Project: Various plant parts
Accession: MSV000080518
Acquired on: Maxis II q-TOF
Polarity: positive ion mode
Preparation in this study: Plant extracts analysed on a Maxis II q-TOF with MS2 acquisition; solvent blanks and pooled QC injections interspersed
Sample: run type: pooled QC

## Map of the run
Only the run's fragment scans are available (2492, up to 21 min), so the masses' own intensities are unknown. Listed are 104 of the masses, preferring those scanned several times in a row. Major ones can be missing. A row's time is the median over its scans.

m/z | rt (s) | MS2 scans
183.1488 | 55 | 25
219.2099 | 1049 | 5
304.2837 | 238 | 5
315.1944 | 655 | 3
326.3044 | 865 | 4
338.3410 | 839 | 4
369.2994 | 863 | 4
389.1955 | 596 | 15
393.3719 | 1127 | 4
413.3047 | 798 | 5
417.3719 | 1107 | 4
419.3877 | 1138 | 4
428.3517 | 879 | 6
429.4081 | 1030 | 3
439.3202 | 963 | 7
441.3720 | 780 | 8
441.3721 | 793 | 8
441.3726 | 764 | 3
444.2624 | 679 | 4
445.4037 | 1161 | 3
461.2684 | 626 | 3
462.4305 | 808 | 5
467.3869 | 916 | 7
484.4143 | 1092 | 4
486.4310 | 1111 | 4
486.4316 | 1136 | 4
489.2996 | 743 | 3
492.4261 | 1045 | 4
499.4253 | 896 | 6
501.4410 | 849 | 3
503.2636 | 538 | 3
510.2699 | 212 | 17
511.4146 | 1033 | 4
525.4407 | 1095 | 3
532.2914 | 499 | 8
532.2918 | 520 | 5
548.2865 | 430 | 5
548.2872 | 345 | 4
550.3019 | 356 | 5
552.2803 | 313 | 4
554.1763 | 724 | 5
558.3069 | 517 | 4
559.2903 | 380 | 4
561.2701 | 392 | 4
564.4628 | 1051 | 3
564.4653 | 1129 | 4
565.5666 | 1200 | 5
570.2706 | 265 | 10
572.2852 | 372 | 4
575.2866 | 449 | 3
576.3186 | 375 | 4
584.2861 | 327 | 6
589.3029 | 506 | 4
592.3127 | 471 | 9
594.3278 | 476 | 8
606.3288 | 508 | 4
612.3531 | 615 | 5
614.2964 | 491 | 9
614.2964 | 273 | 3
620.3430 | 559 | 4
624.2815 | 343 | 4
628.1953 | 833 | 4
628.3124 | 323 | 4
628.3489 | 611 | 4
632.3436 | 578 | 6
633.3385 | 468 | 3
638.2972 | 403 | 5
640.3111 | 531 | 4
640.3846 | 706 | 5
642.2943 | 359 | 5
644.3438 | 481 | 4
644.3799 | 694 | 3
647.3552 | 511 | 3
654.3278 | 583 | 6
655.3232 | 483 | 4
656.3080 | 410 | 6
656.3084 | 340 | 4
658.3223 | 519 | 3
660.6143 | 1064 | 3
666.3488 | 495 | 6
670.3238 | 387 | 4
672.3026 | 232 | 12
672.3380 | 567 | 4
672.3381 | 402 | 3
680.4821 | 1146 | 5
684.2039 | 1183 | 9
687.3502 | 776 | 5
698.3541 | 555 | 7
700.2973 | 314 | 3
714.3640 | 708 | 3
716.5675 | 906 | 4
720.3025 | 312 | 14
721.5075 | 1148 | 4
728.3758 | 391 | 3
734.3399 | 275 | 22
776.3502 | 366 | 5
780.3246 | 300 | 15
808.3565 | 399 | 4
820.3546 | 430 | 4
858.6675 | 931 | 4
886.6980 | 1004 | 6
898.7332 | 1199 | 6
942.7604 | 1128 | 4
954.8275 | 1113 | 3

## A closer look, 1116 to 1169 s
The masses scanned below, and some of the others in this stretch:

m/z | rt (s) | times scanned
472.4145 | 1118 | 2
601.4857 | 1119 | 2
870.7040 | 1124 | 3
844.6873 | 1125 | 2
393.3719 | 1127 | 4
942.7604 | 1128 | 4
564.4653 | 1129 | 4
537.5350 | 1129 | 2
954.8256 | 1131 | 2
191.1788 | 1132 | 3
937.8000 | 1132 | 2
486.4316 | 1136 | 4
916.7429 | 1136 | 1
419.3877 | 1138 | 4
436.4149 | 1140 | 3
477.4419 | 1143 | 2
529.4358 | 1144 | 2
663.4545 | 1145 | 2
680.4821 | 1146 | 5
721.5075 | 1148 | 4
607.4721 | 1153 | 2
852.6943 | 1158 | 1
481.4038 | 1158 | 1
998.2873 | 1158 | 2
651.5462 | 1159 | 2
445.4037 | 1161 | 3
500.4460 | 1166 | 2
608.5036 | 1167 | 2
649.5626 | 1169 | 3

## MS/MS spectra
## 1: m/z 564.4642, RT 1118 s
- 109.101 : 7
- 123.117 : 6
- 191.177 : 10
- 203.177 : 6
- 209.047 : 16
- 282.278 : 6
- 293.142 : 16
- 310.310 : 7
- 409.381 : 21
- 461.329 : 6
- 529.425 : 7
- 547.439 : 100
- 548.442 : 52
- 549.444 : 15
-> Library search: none. No confident formula. Neutral losses: NH3 to 547.439. Small ions: 123.117 C9H15+.

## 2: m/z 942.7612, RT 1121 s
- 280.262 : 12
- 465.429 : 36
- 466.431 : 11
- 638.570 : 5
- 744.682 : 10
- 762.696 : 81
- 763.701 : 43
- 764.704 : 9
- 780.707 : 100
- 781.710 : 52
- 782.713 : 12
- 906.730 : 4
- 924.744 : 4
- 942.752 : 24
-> A weak lead: HexCer 48:2;O5, C54H103NO11, [M+H]+. Estimated probability 0.51.
Peaks:
280.262 = C18H34NO+
465.429 = C30H57O3+
638.570 = C39H76NO5+
744.682 = C48H90NO4+
762.696 = C48H92NO5+
763.701 = C52H91O3+
780.707 = C48H94NO6+
781.710 = C52H93O4+
906.730 = C54H100NO9+
924.744 = C54H102NO10+
942.752 = precursor

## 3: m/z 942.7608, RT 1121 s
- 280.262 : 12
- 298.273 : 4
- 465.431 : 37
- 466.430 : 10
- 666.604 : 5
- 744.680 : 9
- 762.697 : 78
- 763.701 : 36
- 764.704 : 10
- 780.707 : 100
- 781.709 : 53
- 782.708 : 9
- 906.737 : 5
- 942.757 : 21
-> A weak lead: HexCer 48:2;O5, C54H103NO11, [M+H]+. Estimated probability 0.51.
Peaks:
280.262 = C18H34NO+
298.273 = C18H36NO2+
465.431 = C30H57O3+
466.430 = C29H56NO3+
666.604 = C41H80NO5+
744.680 = C48H90NO4+
762.697 = C48H92NO5+
780.707 = C48H94NO6+
781.709 = C52H93O4+
782.708 = C51H92NO4+
906.737 = C54H100NO9+
942.757 = precursor

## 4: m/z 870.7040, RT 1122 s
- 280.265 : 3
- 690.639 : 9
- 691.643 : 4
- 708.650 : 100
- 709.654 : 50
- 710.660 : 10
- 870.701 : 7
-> Ion C50H96NO10+, likely [M+H]+ of C50H95NO10; structure open. Estimated probability 0.78.
Peaks:
690.639 = C44H84NO4+
708.650 = C44H86NO5+
709.654 = C48H85O3+
710.660 = C44H88NO5+
870.701 = precursor

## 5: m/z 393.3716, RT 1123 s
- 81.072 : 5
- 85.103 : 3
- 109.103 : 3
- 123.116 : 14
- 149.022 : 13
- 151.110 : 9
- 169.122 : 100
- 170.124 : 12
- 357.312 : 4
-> Ion C26H49O2+, likely [M+H]+ of C26H48O2; structure open. Estimated probability 0.77. Likely class: Fatty Acyls.
Peaks:
123.116 = C9H15+
151.110 = C10H15O+
169.122 = C10H17O2+

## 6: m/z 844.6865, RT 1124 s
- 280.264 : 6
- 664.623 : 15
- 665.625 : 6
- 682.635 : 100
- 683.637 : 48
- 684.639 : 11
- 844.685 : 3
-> Ion C48H94NO10+, likely [M+H]+ of C48H93NO10; structure open. Estimated probability 0.96. Likely class: Sphingolipids.
Peaks:
280.264 = C18H34NO+
664.623 = C42H82NO4+
682.635 = C42H84NO5+
844.685 = precursor

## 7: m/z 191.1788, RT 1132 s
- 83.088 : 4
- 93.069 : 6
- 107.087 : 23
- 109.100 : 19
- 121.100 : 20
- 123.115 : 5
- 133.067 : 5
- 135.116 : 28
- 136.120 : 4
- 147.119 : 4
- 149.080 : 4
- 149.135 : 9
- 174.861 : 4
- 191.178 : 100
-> Ion formula C14H23+; adduct and structure open. Estimated probability 0.98.
Peaks:
93.069 = C7H9+
107.087 = C8H11+
109.100 = C8H13+
121.100 = C9H13+
123.115 = C9H15+
135.116 = C10H15+
191.178 = precursor

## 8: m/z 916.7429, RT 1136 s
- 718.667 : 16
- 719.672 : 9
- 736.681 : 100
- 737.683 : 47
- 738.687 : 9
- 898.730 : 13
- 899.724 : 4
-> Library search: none. No confident formula. Neutral losses: H2O to 898.730, C6H12O6 to 736.681.

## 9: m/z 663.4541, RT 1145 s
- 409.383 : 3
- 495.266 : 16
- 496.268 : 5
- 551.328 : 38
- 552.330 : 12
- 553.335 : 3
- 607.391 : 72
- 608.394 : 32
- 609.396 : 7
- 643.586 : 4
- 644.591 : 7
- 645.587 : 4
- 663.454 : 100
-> C42H63O4P, [M+H]+: Tris(2,4-di-tert-butylphenyl)phosphate or an isomer (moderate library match). CC(C)(C)c1ccc(OP(=O)(Oc2ccc(C(C)(C)C)cc2C(C)(C)C)Oc2ccc(C(C)(C)C)cc2C(C)(C)C)c(C(C)(C)C)c1. Class: Organic acids and derivatives > Organic phosphoric acids and derivatives.
Peaks:
495.266 = C30H40O4P+
551.328 = C34H48O4P+
607.391 = C38H56O4P+
663.454 = precursor

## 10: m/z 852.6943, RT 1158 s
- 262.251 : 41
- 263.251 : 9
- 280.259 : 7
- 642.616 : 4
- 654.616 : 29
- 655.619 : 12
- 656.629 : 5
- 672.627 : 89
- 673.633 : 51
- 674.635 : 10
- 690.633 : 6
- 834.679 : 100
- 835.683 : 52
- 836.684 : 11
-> Ion C50H94NO9+, likely [M+H]+ of C50H93NO9; structure open. This scan alone may not settle the call. Estimated probability 0.84.
Peaks:
262.251 = C18H32N+
642.616 = C43H80NO2+
654.616 = C44H80NO2+
656.629 = C44H82NO2+
672.627 = C44H82NO3+
690.633 = C44H84NO4+
834.679 = C50H92NO8+

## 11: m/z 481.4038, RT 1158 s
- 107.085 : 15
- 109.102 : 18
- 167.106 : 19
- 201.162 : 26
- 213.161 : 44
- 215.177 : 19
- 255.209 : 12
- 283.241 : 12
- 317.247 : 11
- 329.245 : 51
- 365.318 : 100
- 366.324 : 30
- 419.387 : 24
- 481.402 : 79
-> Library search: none. Candidate ion formulas, none certain: C33H53O2+ 0.74. Assuming C33H53O2+: assigned product ions: 365.318 C27H41+, 329.245 C22H33O2+, 317.247 C21H33O2+, 283.241 C21H31+, 255.209 C19H27+, 215.177 C16H23+, 213.161 C16H21+, 201.162 C15H21+, 167.106 C10H15O2+, 109.102 C8H13+, 107.085 C8H11+.

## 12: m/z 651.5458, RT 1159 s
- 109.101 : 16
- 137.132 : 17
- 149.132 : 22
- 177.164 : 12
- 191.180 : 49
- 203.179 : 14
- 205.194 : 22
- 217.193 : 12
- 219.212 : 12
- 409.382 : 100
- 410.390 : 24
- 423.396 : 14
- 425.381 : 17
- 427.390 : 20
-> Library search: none. Candidate ion formulas, none certain: C42H71N2O3+ 0.15. Small ions: 109.101 C8H13+.

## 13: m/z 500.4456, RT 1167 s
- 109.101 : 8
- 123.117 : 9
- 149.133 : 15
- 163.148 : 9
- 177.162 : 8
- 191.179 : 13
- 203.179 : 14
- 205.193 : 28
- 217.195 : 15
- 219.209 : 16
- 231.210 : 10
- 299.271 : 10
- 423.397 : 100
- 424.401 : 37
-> Ion formula C33H58NO2+; adduct and structure open. Estimated probability 0.98.
Peaks:
109.101 = C8H13+
123.117 = C9H15+
149.133 = C11H17+
163.148 = C12H19+
177.162 = C13H21+
191.179 = C14H23+
203.179 = C15H23+
205.193 = C15H25+
217.195 = C16H25+
219.209 = C16H27+
231.210 = C17H27+
299.271 = C22H35+
423.397 = C31H51+

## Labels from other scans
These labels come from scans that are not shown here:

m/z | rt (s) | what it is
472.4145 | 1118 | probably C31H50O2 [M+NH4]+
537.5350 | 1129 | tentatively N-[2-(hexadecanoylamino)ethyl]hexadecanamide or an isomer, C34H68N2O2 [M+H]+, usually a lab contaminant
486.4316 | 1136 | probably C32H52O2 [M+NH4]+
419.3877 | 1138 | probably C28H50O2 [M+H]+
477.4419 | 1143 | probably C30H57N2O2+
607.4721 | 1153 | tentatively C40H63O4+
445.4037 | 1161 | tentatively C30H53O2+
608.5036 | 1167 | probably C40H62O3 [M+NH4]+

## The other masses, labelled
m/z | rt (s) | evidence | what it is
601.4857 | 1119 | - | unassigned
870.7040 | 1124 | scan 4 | probably C50H95NO10 [M+H]+
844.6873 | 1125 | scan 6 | probably C48H93NO10 [M+H]+
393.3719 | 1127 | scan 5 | probably C26H48O2 [M+H]+
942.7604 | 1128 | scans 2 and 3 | tentatively HexCer 48:2;O5, C54H103NO11 [M+H]+
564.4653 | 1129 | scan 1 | unassigned
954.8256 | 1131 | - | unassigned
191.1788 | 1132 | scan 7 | C14H23+
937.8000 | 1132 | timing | probably [2M+H]+ of the molecule that gives 486.4316 (C32H52O2)
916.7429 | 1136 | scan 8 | unassigned
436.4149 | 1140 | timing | probably [M+NH4]+ of the molecule that gives 419.3877 (C28H50O2)
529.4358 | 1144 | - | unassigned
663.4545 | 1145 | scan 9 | tentatively Tris(2,4-di-tert-butylphenyl)phosphate or an isomer, C42H63O4P [M+H]+, usually a lab contaminant
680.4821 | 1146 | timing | probably [M+NH4]+ of the molecule that gives 663.4545 (tentatively Tris(2,4-di-tert-butylphenyl)phosphate or an isomer), usually a lab contaminant
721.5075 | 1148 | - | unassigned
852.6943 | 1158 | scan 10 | probably C50H93NO9 [M+H]+
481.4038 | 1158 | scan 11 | unassigned
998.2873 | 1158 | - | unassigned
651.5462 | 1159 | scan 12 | unassigned
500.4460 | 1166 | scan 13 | C33H58NO2+
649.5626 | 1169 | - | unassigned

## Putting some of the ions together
- At 1136 s, 2 masses probably come from one molecule, C32H52O2: 486.4316 [M+NH4]+ and 937.8000 [2M+H]+.
- At 1138 s, 2 masses probably come from one molecule, C28H50O2: 419.3877 [M+H]+ and 436.4149 [M+NH4]+.
- At 1145 s, 2 masses probably come from one molecule, tentatively Tris(2,4-di-tert-butylphenyl)phosphate or an isomer (C42H63O4P), usually a lab contaminant: 663.4545 [M+H]+ and 680.4821 [M+NH4]+.